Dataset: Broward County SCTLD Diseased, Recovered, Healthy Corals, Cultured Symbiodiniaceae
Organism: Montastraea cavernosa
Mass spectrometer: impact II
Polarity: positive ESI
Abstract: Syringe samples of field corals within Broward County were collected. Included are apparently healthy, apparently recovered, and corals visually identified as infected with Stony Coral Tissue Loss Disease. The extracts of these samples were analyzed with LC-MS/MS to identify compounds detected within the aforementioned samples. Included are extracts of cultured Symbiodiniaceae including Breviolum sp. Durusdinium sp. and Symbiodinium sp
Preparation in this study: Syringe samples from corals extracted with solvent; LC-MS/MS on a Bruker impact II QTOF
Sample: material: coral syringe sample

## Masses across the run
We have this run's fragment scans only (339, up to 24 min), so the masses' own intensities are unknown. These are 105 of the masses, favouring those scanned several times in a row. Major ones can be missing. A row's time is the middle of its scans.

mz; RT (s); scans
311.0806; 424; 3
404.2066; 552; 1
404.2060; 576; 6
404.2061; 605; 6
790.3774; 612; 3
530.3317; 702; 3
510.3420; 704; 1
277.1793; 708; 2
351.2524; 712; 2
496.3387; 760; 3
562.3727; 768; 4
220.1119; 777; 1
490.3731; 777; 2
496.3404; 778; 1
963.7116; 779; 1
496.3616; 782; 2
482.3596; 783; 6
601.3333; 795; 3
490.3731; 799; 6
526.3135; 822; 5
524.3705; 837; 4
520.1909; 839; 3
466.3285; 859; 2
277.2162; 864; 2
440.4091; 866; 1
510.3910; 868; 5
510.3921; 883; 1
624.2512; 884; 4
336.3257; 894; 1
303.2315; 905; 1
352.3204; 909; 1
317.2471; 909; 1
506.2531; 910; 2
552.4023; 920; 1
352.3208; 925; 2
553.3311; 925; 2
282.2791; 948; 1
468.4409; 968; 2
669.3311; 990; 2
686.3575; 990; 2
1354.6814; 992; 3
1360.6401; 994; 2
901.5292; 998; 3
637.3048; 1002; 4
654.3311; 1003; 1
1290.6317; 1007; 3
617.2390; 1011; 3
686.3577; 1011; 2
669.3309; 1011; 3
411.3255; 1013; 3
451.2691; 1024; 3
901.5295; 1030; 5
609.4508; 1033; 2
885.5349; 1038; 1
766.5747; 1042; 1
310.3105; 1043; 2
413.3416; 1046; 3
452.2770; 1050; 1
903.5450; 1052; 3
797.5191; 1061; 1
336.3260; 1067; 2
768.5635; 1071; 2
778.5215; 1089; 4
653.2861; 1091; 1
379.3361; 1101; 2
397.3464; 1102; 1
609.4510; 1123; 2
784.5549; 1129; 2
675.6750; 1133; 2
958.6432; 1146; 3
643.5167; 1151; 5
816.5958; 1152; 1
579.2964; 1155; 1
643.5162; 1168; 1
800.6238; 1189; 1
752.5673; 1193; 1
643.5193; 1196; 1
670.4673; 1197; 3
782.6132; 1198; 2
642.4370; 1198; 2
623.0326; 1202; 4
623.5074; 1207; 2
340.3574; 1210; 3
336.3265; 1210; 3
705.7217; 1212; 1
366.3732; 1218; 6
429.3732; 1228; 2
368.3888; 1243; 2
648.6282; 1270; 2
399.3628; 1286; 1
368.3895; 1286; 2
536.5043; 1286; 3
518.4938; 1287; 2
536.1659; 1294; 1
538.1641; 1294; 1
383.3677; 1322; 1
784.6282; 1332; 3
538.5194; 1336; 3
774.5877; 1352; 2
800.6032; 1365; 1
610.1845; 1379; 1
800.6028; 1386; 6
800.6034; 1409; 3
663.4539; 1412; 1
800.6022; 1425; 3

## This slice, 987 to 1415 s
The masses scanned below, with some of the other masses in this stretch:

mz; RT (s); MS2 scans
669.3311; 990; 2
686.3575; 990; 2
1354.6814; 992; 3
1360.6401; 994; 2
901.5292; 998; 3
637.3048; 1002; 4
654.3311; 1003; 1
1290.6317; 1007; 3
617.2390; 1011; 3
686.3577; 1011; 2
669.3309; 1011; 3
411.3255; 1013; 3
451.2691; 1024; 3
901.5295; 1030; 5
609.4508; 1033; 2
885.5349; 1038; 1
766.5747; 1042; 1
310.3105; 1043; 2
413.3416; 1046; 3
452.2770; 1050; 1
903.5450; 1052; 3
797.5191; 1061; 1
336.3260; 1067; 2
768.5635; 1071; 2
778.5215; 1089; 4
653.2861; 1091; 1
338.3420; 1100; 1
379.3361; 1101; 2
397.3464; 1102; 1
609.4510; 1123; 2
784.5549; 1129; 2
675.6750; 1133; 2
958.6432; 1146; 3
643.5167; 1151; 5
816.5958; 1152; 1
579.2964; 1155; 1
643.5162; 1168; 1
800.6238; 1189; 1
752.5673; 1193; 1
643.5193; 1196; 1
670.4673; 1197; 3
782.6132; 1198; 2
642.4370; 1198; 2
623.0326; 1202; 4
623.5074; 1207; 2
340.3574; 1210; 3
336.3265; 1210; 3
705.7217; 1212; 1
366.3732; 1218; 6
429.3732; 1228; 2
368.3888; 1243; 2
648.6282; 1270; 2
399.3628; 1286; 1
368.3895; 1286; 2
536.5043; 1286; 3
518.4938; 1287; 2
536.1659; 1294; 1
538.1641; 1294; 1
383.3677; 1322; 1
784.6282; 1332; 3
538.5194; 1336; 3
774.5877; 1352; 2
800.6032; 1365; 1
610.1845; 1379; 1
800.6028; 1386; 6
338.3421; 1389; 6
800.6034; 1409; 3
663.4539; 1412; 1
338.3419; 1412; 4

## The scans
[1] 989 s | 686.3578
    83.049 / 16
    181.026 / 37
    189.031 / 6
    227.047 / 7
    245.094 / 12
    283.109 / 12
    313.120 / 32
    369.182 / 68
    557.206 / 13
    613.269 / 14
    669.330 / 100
C34H58NO9P2+; most likely C34H54O9P2 as [M+NH4]+. No structure assigned. (p = 0.79).
Peaks: m/z 83.049 C5H7O+; m/z 181.026 C5H10O5P+; m/z 189.031 C7H10O4P+; m/z 227.047 C10H12O4P+; m/z 283.109 C14H20O4P+; m/z 557.206 C26H39O9P2+ loss of C8H19N; m/z 613.269 C30H47O9P2+ loss of C4H11N; m/z 669.330 C34H55O9P2+ loss of NH3

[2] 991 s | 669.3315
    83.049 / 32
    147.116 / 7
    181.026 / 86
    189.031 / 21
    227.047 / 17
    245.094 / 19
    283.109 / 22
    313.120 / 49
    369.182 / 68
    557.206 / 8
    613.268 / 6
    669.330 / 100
Appears at about the same time as scan 1, and the two masses fit one molecule, C34H54O9P2, as [M+NH4]+ there and [M+H]+ here. That would make the ion C34H55O9P2+.
Peaks: m/z 83.049 C5H7O+; m/z 147.116 C11H15+; m/z 181.026 C5H10O5P+; m/z 189.031 C7H10O4P+; m/z 245.094 C11H18O4P+; m/z 369.182 C19H30O5P+; m/z 557.206 C26H39O9P2+ loss of C8H16; m/z 613.268 C30H47O9P2+ loss of C4H8; m/z 669.330 precursor
Possible structures for C34H54O9P2 [M+H]+ (probability): COP(=O)(OCC1(CO)COP(=O)(Oc2ccc(C(C)(C)C)cc2C(C)(C)C)OC1)Oc1ccc(C(C)(C)C)cc1C(C)(C)C (in silico) 0.15; other 0.85

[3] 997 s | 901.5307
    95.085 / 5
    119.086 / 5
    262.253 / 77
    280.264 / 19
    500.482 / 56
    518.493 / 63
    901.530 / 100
By mass alone: 119.086 C9H11+, 95.085 C7H11+.

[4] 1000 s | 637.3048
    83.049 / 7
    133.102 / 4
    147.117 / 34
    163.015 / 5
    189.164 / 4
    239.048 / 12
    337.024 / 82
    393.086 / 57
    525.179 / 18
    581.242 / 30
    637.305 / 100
Best ion formula, uncertain: C33H51O8P2+. (p = 0.77).
Peaks: m/z 83.049 C5H7O+; m/z 147.117 C11H15+; m/z 163.015 C5H8O4P+; m/z 189.164 C14H21+; m/z 393.086 C15H23O8P2+; m/z 525.179 C25H35O8P2+ loss of C8H16; m/z 581.242 C29H43O8P2+ loss of C4H8; m/z 637.305 precursor

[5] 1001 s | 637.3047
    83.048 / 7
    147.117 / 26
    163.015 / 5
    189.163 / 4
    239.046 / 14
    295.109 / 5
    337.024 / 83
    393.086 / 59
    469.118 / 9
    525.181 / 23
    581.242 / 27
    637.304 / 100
Tentatively CC(C)(C)c1ccc(OP2(=O)OCC3(CO2)COP(=O)(Oc2ccc(C(C)(C)C)cc2C(C)(C)C)OC3)c(C(C)(C)C)c1 (C33H50O8P2, [M+H]+). (p = 0.64).
Peaks: m/z 83.048 C5H7O+; m/z 147.117 C11H15+; m/z 163.015 C5H8O4P+; m/z 189.163 C14H21+; m/z 239.046 C11H12O4P+; m/z 295.109 C15H20O4P+; m/z 393.086 C15H23O8P2+; m/z 469.118 C21H27O8P2+ loss of C12H24; m/z 525.181 C25H35O8P2+ loss of C8H16; m/z 581.242 C29H43O8P2+ loss of C4H8; m/z 637.304 precursor
Possible structures for C33H50O8P2 [M+H]+ (probability): CC(C)(C)c1ccc(OP2(=O)OCC3(CO2)COP(=O)(Oc2ccc(C(C)(C)C)cc2C(C)(C)C)OC3)c(C(C)(C)C)c1 0.64; other 0.36

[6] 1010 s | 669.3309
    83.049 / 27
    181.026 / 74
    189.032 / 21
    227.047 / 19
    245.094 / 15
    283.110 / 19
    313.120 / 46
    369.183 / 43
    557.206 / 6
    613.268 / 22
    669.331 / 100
C34H55O9P2+; most likely C34H54O9P2 as [M+H]+. No structure assigned. (p = 0.82).
Peaks: m/z 83.049 C5H7O+; m/z 181.026 C5H10O5P+; m/z 189.032 C7H10O4P+; m/z 227.047 C10H12O4P+; m/z 369.183 C19H30O5P+; m/z 557.206 C26H39O9P2+ loss of C8H16; m/z 613.268 C30H47O9P2+ loss of C4H8; m/z 669.331 precursor
Possible structures for C34H54O9P2 [M+H]+ (probability): COP(=O)(OCC1(CO)COP(=O)(Oc2ccc(C(C)(C)C)cc2C(C)(C)C)OC1)Oc1ccc(C(C)(C)C)cc1C(C)(C)C (in silico) 0.19; other 0.81

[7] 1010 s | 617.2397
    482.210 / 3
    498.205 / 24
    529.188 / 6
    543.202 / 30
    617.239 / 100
Best ion formula, uncertain: C36H33N4O6+. (p = 0.68).
Peaks: m/z 482.210 C34H28NO2+ loss of C2H5N3O4; m/z 498.205 C34H28NO3+ loss of C2H5N3O3; m/z 529.188 C32H25N4O4+ loss of C4H8O2; m/z 543.202 C33H27N4O4+ loss of C3H6O2; m/z 617.239 precursor
Possible structures for C36H32N4O6 [M+H]+ (probability): C=CC1=C(C)C2=NC1=CC1=NC(=CC3=NC4=C(C5=NC(=C2)C(C)=C5C=CC(=O)OC)C(O)(C(=O)OC)C(=O)C4=C3C)C(CC)=C1C (in silico) 0.07; C=CC1=C(C)c2cc3[nH]c(cc4nc(c5c6[nH]c(cc1n2)c(CC)c6C(=O)C5(O)C(=O)OC)C(C=CC(=O)O)=C4C)c(C)c3C=C (in silico) 0.03; other 0.90

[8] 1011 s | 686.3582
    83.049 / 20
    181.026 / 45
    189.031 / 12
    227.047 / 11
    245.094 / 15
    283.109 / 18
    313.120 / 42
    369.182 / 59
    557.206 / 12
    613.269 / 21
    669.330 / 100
Appears at about the same time as scan 6, and together they fit one molecule, C34H54O9P2, as [M+H]+ there and [M+NH4]+ here. That would make the ion C34H58NO9P2+.
Peaks: m/z 83.049 C5H7O+; m/z 181.026 C5H10O5P+; m/z 189.031 C7H10O4P+; m/z 227.047 C10H12O4P+; m/z 557.206 C26H39O9P2+ loss of C8H19N; m/z 613.269 C30H47O9P2+ loss of C4H11N; m/z 669.330 C34H55O9P2+ loss of NH3

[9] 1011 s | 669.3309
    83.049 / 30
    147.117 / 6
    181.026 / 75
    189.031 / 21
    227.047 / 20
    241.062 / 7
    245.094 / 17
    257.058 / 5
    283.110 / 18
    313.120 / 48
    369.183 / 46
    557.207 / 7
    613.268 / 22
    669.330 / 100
C34H55O9P2+; most likely C34H54O9P2 as [M+H]+. No structure assigned. (p = 0.83).
Peaks: m/z 83.049 C5H7O+; m/z 147.117 C11H15+; m/z 181.026 C5H10O5P+; m/z 189.031 C7H10O4P+; m/z 227.047 C10H12O4P+; m/z 241.062 C11H14O4P+; m/z 369.183 C19H30O5P+; m/z 557.207 C26H39O9P2+ loss of C8H16; m/z 613.268 C30H47O9P2+ loss of C4H8; m/z 669.330 precursor
Possible structures for C34H54O9P2 [M+H]+ (probability): COP(=O)(OCC1(CO)COP(=O)(Oc2ccc(C(C)(C)C)cc2C(C)(C)C)OC1)Oc1ccc(C(C)(C)C)cc1C(C)(C)C (in silico) 0.19; other 0.81

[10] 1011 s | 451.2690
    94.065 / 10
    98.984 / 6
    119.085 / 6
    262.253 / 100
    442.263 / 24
By mass alone: 119.085 C9H11+, 94.065 C6H8N+.

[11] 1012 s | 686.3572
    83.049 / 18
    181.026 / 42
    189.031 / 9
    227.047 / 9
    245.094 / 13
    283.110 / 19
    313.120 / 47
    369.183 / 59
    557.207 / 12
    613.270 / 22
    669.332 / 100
Appears at about the same time as scan 6, and together they fit one molecule, C34H54O9P2, as [M+H]+ there and [M+NH4]+ here. That would make the ion C34H58NO9P2+.
Peaks: m/z 83.049 C5H7O+; m/z 181.026 C5H10O5P+; m/z 189.031 C7H10O4P+; m/z 227.047 C10H12O4P+; m/z 557.207 C26H39O9P2+ loss of C8H19N; m/z 613.270 C30H47O9P2+ loss of C4H11N; m/z 669.332 C34H55O9P2+ loss of NH3

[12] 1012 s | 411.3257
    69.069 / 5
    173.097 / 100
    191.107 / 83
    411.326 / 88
Best ion formula, uncertain: C28H43O2+. (p = 0.89).
Peaks: m/z 69.069 C5H9+; m/z 173.097 C12H13O+; m/z 191.107 C12H15O2+; m/z 411.326 precursor
Possible structures for C28H42O2 [M+H]+ (probability): (6alpha,22E)-6-Hydroxy-4,7,22-ergostatrien-3-one, CC(C)C(C)C=CC(C)C1CCC2C3=CC(O)C4=CC(=O)CCC4(C)C3CCC21C 0.22; CC(C)C(C)C=CC(C)C1CCC2C3=CC(=O)C4(O)CC=CCC4(C)C3CCC21C 0.11; CC(C)=C(C)CCC(C)C1CCC2C3=CC(O)C4=CC(=O)CCC4(C)C3CCC21C 0.07; CC(C)=CCCC(C)=CCCC(C)=CCCC1(C)Oc2c(C)ccc(C)c2CC1O 0.06; CCCC1CCC(C2CCC(CCc3ccc4c(c3)C(=O)OC(CC)C4)CC2)CC1 0.03; other 0.51

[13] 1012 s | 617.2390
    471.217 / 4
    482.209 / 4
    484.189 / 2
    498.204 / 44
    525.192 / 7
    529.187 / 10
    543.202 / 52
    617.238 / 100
Tentative formulas, best first: C35H37O10+ 0.18.

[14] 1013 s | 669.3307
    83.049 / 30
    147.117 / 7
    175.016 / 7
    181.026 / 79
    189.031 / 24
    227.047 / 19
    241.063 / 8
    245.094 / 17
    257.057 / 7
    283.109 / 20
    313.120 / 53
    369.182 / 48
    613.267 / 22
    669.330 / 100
C34H55O9P2+; most likely C34H54O9P2 as [M+H]+. No structure assigned. (p = 0.83).
Peaks: m/z 83.049 C5H7O+; m/z 147.117 C11H15+; m/z 175.016 C6H8O4P+; m/z 181.026 C5H10O5P+; m/z 189.031 C7H10O4P+; m/z 227.047 C10H12O4P+; m/z 257.057 C11H14O5P+; m/z 369.182 C19H30O5P+; m/z 613.267 C30H47O9P2+ loss of C4H8; m/z 669.330 precursor
Possible structures for C34H54O9P2 [M+H]+ (probability): COP(=O)(OCC1(CO)COP(=O)(Oc2ccc(C(C)(C)C)cc2C(C)(C)C)OC1)Oc1ccc(C(C)(C)C)cc1C(C)(C)C (in silico) 0.19; other 0.81

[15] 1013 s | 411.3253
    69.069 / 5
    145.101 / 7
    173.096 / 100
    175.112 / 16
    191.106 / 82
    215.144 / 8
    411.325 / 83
Ion formula C28H43O2+; adduct and structure open. (p = 1.00).
Peaks: m/z 69.069 C5H9+; m/z 145.101 C11H13+; m/z 173.096 C12H13O+; m/z 175.112 C12H15O+; m/z 191.106 C12H15O2+; m/z 411.325 precursor
Possible structures (probability): Ergosterol peroxide, CC(C)C(C)C=CC(C)C1CCC2C1(C)CCC1C23C=CC2(CC(O)CCC12C)OO3 as [M+H-H2O]+ 0.26; C=C(CCC(C)C1CCC2C3=C(CCC21C)C1(C)CCC(O)CC1=CC3=O)C(C)C as [M+H]+ (in silico) 0.12; other 0.62

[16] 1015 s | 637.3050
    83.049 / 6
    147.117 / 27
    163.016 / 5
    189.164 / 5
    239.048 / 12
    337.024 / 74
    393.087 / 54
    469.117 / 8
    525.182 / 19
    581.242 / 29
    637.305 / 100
Tentatively CC(C)(C)c1ccc(OP2(=O)OCC3(CO2)COP(=O)(Oc2ccc(C(C)(C)C)cc2C(C)(C)C)OC3)c(C(C)(C)C)c1 (C33H50O8P2, [M+H]+). (p = 0.64).
Peaks: m/z 83.049 C5H7O+; m/z 147.117 C11H15+; m/z 163.016 C5H8O4P+; m/z 189.164 C14H21+; m/z 393.087 C15H23O8P2+; m/z 469.117 C21H27O8P2+ loss of C12H24; m/z 525.182 C25H35O8P2+ loss of C8H16; m/z 581.242 C29H43O8P2+ loss of C4H8; m/z 637.305 precursor
Possible structures for C33H50O8P2 [M+H]+ (probability): CC(C)(C)c1ccc(OP2(=O)OCC3(CO2)COP(=O)(Oc2ccc(C(C)(C)C)cc2C(C)(C)C)OC3)c(C(C)(C)C)c1 0.64; other 0.36

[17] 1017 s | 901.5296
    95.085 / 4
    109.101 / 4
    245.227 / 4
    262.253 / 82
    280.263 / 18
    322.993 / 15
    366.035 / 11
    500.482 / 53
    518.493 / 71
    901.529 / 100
By mass alone: 109.101 C8H13+, 95.085 C7H11+.

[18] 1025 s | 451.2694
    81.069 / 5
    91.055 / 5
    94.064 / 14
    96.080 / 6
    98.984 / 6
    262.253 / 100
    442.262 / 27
By mass alone: 96.080 C6H10N+, 94.064 C6H8N+.

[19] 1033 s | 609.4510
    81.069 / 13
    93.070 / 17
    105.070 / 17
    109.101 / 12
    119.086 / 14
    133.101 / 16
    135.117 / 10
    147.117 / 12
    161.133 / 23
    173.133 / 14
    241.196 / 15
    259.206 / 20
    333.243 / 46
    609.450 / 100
Best ion formula, uncertain: C39H61O5+.
Peaks: m/z 81.069 C6H9+; m/z 93.070 C7H9+; m/z 105.070 C8H9+; m/z 109.101 C8H13+; m/z 119.086 C9H11+; m/z 133.101 C10H13+; m/z 135.117 C10H15+; m/z 147.117 C11H15+; m/z 161.133 C12H17+; m/z 173.133 C13H17+; m/z 259.206 C18H27O+; m/z 333.243 C21H33O3+; m/z 609.450 precursor

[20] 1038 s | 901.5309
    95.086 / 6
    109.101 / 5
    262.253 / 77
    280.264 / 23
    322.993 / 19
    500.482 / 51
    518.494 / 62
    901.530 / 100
By mass alone: 109.101 C8H13+, 95.086 C7H11+.

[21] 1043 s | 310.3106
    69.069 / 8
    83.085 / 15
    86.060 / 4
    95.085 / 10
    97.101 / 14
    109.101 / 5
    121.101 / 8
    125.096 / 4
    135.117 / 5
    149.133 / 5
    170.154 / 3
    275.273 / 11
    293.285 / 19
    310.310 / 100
Tentatively the lipid FA 20:1 amide (C20H39NO, [M+H]+). (p = 0.50).
Peaks: m/z 69.069 C5H9+; m/z 83.085 C6H11+; m/z 86.060 C4H8NO+; m/z 95.085 C7H11+; m/z 97.101 C7H13+; m/z 109.101 C8H13+; m/z 121.101 C9H13+; m/z 125.096 C8H13O+ loss of C12H27N; m/z 135.117 C10H15+; m/z 149.133 C11H17+; m/z 170.154 C10H20NO+ loss of C10H20; m/z 275.273 C20H35+ loss of H2O + NH3; m/z 293.285 C20H37O+ loss of NH3; m/z 310.310 precursor

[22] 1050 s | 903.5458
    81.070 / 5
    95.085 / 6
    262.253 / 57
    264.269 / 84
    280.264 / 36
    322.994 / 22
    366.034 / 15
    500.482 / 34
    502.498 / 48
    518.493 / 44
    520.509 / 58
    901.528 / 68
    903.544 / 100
By mass alone: 95.085 C7H11+, 81.070 C6H9+.

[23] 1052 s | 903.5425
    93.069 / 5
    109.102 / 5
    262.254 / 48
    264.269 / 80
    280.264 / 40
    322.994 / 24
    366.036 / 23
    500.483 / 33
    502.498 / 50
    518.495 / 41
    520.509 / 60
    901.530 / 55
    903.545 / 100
By mass alone: 109.102 C8H13+, 93.069 C7H9+.

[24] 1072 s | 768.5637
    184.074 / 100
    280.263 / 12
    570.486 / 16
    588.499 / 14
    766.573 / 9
C42H79N3O7P+; most likely C42H75N2O7P as [M+NH4]+. No structure assigned. (p = 0.72).
Peaks: m/z 184.074 C5H15NO4P+; m/z 280.263 C18H34NO+

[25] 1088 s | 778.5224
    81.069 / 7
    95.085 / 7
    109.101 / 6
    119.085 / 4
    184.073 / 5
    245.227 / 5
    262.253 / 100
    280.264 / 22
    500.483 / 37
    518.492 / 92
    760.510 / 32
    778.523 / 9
Precursor loses H2O to 760.510. By mass alone: 109.101 C8H13+, 95.085 C7H11+, 81.069 C6H9+.

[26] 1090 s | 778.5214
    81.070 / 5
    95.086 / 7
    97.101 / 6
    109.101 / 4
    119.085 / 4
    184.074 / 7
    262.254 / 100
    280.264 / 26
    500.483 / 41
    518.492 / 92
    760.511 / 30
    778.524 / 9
Precursor loses H2O to 760.511. By mass alone: 97.101 C7H13+, 95.086 C7H11+.

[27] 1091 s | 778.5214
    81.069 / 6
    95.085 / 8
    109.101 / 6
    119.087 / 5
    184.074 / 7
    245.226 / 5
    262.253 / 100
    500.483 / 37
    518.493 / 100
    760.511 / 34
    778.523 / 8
Precursor loses H2O to 760.511. By mass alone: 109.101 C8H13+, 95.085 C7H11+, 81.069 C6H9+.

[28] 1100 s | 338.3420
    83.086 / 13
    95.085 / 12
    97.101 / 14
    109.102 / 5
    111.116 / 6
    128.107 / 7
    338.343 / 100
C22H44NO+; most likely C22H43NO as [M+H]+. No structure assigned. (p = 0.93).
Peaks: m/z 83.086 C6H11+; m/z 95.085 C7H11+; m/z 97.101 C7H13+; m/z 109.102 C8H13+; m/z 111.116 C8H15+; m/z 128.107 C7H14NO+; m/z 338.343 precursor

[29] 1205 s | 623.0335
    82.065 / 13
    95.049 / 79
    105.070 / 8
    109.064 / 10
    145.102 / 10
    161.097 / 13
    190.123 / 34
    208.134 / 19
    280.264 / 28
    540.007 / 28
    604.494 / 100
By mass alone: 145.102 C11H13+, 105.070 C8H9+, 82.065 C5H8N+.

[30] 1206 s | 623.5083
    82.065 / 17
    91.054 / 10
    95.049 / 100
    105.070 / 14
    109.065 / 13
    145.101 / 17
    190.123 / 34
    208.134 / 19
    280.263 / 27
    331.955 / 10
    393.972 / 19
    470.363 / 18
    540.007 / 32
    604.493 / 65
By mass alone: 145.101 C11H13+, 109.065 C7H9O+, 105.070 C8H9+, 95.049 C6H7O+, 91.054 C7H7+, 82.065 C5H8N+.

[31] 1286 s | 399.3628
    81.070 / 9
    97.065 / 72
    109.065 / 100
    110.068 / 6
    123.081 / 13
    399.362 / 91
[M+H]+ of C28H46O; a weak lead is CCC(C)CCCC(C)C1CCC2C3CCC4=CC(=O)CCC4(C)C3CCC12C or something close to it. (p = 0.50).
Peaks: m/z 81.070 C6H9+; m/z 97.065 C6H9O+; m/z 109.065 C7H9O+; m/z 123.081 C8H11O+; m/z 399.362 precursor

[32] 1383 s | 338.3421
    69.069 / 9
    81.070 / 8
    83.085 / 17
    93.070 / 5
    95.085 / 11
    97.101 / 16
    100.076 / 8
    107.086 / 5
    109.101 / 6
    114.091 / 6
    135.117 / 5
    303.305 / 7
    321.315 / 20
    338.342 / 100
Level 3: C22H43NO | [M+H]+ | FA 22:1 amide or isomer.
Peaks: m/z 69.069 C5H9+; m/z 81.070 C6H9+; m/z 83.085 C6H11+; m/z 93.070 C7H9+; m/z 95.085 C7H11+; m/z 97.101 C7H13+; m/z 100.076 C5H10NO+; m/z 107.086 C8H11+; m/z 109.101 C8H13+; m/z 114.091 C6H12NO+; m/z 135.117 C10H15+; m/z 303.305 C22H39+ loss of H2O + NH3; m/z 321.315 C22H41O+ loss of NH3; m/z 338.342 precursor

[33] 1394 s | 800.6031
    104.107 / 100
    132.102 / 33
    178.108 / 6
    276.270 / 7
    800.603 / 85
Ion formula C48H82NO8+; adduct and structure open. (p = 0.99).
Peaks: m/z 104.107 C5H14NO+; m/z 132.102 C6H14NO2+; m/z 178.108 C7H16NO4+; m/z 800.603 precursor

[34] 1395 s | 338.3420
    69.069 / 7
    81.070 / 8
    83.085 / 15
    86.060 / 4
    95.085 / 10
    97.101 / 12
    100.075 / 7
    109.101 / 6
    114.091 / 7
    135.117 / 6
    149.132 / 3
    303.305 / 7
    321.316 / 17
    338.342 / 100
[M+H]+ of C22H43NO. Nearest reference: FA 22:1 amide; the fit is partial.
Peaks: m/z 69.069 C5H9+; m/z 81.070 C6H9+; m/z 83.085 C6H11+; m/z 95.085 C7H11+; m/z 97.101 C7H13+; m/z 100.075 C5H10NO+; m/z 109.101 C8H13+; m/z 114.091 C6H12NO+; m/z 135.117 C10H15+; m/z 149.132 C11H17+; m/z 303.305 C22H39+ loss of H2O + NH3; m/z 321.316 C22H41O+ loss of NH3; m/z 338.342 precursor

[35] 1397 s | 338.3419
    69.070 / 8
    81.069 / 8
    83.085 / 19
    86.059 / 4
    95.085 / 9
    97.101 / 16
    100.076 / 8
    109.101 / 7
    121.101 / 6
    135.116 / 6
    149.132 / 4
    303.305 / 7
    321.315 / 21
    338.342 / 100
C22H43NO, [M+H]+: FA 22:1 amide or an isomer (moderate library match).
Peaks: m/z 69.070 C5H9+; m/z 81.069 C6H9+; m/z 83.085 C6H11+; m/z 86.059 C4H8NO+; m/z 95.085 C7H11+; m/z 97.101 C7H13+; m/z 100.076 C5H10NO+; m/z 109.101 C8H13+; m/z 121.101 C9H13+; m/z 135.116 C10H15+; m/z 149.132 C11H17+; m/z 303.305 C22H39+ loss of H2O + NH3; m/z 321.315 C22H41O+ loss of NH3; m/z 338.342 precursor

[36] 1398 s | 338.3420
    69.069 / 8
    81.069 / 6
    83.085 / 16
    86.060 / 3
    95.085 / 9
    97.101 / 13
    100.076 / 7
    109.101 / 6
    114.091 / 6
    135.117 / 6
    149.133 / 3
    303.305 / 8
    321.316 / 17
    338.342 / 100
[M+H]+ of C22H43NO. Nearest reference: FA 22:1 amide; the fit is partial. Double-bond position and branching are not determined.
Peaks: m/z 69.069 C5H9+; m/z 81.069 C6H9+; m/z 83.085 C6H11+; m/z 86.060 C4H8NO+; m/z 95.085 C7H11+; m/z 97.101 C7H13+; m/z 100.076 C5H10NO+; m/z 109.101 C8H13+; m/z 114.091 C6H12NO+; m/z 135.117 C10H15+; m/z 149.133 C11H17+; m/z 303.305 C22H39+ loss of H2O + NH3; m/z 321.316 C22H41O+ loss of NH3; m/z 338.342 precursor

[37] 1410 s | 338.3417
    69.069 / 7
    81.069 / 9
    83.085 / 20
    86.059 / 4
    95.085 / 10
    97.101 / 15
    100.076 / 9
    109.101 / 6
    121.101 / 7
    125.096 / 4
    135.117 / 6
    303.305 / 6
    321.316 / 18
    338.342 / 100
Level 3: C22H43NO | [M+H]+ | FA 22:1 amide or isomer. Double-bond position and branching are not determined.
Peaks: m/z 69.069 C5H9+; m/z 81.069 C6H9+; m/z 83.085 C6H11+; m/z 95.085 C7H11+; m/z 97.101 C7H13+; m/z 100.076 C5H10NO+; m/z 109.101 C8H13+; m/z 121.101 C9H13+; m/z 135.117 C10H15+; m/z 303.305 C22H39+ loss of H2O + NH3; m/z 321.316 C22H41O+ loss of NH3; m/z 338.342 precursor

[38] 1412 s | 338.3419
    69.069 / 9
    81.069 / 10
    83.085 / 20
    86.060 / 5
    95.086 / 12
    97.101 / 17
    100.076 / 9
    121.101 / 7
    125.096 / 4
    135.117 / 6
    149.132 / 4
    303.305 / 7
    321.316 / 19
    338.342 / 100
Level 3: C22H43NO | [M+H]+ | FA 22:1 amide or isomer. The chain is known only by its carbons and double bonds.
Peaks: m/z 69.069 C5H9+; m/z 81.069 C6H9+; m/z 83.085 C6H11+; m/z 95.086 C7H11+; m/z 97.101 C7H13+; m/z 100.076 C5H10NO+; m/z 121.101 C9H13+; m/z 135.117 C10H15+; m/z 149.132 C11H17+; m/z 303.305 C22H39+ loss of H2O + NH3; m/z 321.316 C22H41O+ loss of NH3; m/z 338.342 precursor

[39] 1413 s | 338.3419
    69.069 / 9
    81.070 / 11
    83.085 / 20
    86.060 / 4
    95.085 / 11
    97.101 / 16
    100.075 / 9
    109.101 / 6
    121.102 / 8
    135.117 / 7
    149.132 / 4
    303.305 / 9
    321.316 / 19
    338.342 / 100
[M+H]+ of C22H43NO. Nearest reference: FA 22:1 amide; the fit is partial.
Peaks: m/z 69.069 C5H9+; m/z 81.070 C6H9+; m/z 83.085 C6H11+; m/z 95.085 C7H11+; m/z 97.101 C7H13+; m/z 100.075 C5H10NO+; m/z 109.101 C8H13+; m/z 121.102 C9H13+; m/z 135.117 C10H15+; m/z 149.132 C11H17+; m/z 303.305 C22H39+ loss of H2O + NH3; m/z 321.316 C22H41O+ loss of NH3; m/z 338.342 precursor

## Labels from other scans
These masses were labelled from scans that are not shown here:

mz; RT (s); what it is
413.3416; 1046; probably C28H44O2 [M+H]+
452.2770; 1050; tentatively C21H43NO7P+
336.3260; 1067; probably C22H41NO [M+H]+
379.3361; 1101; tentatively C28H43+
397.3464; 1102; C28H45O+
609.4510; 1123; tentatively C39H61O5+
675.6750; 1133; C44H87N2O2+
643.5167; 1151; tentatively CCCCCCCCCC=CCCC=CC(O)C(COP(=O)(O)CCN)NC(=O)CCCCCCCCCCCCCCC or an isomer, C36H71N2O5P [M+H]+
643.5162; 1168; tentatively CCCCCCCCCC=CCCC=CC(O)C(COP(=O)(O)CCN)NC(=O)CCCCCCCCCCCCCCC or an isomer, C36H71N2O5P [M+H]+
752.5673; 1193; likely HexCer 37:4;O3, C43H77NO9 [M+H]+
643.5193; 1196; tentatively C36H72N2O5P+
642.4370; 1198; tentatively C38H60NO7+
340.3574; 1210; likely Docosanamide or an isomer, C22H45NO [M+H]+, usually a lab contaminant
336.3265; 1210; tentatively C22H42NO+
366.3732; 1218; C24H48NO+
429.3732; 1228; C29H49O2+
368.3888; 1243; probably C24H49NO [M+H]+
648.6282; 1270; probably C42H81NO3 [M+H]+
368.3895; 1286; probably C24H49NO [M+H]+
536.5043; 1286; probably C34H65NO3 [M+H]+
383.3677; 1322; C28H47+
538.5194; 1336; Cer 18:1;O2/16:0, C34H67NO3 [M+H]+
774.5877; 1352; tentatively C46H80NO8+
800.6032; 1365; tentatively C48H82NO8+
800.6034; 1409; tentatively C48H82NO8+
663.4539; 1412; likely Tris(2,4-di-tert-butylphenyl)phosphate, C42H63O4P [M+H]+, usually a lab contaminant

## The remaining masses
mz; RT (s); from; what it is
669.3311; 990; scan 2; probably C34H54O9P2 [M+H]+
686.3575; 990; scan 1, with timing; probably [M+NH4]+ of the molecule that gives 669.3311 (C34H54O9P2)
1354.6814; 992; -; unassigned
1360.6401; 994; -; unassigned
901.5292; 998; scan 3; unassigned
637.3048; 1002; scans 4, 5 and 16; tentatively CC(C)(C)c1ccc(OP2(=O)OCC3(CO2)COP(=O)(Oc2ccc(C(C)(C)C)cc2C(C)(C)C)OC3)c(C(C)(C)C)c1, C33H50O8P2 [M+H]+, usually a lab contaminant
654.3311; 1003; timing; probably [M+NH4]+ of the molecule that gives 637.3048 (C33H50O8P2), usually a lab contaminant
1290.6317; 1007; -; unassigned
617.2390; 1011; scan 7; tentatively C36H33N4O6+
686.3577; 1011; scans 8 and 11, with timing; probably [M+NH4]+ of the molecule that gives 669.3309 (C34H54O9P2)
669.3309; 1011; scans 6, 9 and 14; probably C34H54O9P2 [M+H]+
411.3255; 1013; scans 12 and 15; tentatively C28H43O2+
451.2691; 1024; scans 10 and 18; unassigned
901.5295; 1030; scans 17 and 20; unassigned
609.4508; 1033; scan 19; tentatively C39H61O5+
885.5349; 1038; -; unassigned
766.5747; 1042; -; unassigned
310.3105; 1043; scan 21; tentatively FA 20:1 amide, C20H39NO [M+H]+
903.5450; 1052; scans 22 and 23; unassigned
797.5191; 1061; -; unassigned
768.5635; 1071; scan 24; probably C42H75N2O7P [M+NH4]+
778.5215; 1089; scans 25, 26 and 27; unassigned
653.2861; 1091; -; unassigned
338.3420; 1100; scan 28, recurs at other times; probably C22H43NO [M+H]+ (perhaps background, or a peak's tail)
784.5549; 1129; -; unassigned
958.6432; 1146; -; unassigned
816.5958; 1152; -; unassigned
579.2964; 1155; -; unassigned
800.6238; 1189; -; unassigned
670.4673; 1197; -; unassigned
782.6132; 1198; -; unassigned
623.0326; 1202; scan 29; unassigned
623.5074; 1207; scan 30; unassigned
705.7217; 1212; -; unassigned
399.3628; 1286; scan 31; tentatively CCC(C)CCCC(C)C1CCC2C3CCC4=CC(=O)CCC4(C)C3CCC12C or an isomer, C28H46O [M+H]+
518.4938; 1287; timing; probably [M+H-H2O]+ of the molecule that gives 536.5043 (C34H65NO3)
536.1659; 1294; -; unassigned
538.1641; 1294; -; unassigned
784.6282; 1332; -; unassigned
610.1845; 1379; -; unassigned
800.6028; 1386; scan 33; C48H82NO8+
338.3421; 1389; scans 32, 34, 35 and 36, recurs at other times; tentatively FA 22:1 amide or an isomer, C22H43NO [M+H]+, usually a lab contaminant (perhaps background, or a peak's tail)
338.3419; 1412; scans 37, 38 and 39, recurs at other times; tentatively FA 22:1 amide or an isomer, C22H43NO [M+H]+, usually a lab contaminant (perhaps background, or a peak's tail)

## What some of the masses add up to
- At 990 s, 2 masses probably come from one molecule, C34H54O9P2: 669.3311 [M+H]+ and 686.3575 [M+NH4]+.
- At 1002 s, 2 masses probably come from one molecule, tentatively CC(C)(C)c1ccc(OP2(=O)OCC3(CO2)COP(=O)(Oc2ccc(C(C)(C)C)cc2C(C)(C)C)OC3)c(C(C)(C)C)c1 (C33H50O8P2), usually a lab contaminant: 637.3048 [M+H]+ and 654.3311 [M+NH4]+.
- At 1011 s, 2 masses probably come from one molecule, C34H54O9P2: 669.3309 [M+H]+ and 686.3577 [M+NH4]+.
- At 1286 s, 2 masses probably come from one molecule, C34H65NO3: 536.5043 [M+H]+ and 518.4938 [M+H-H2O]+.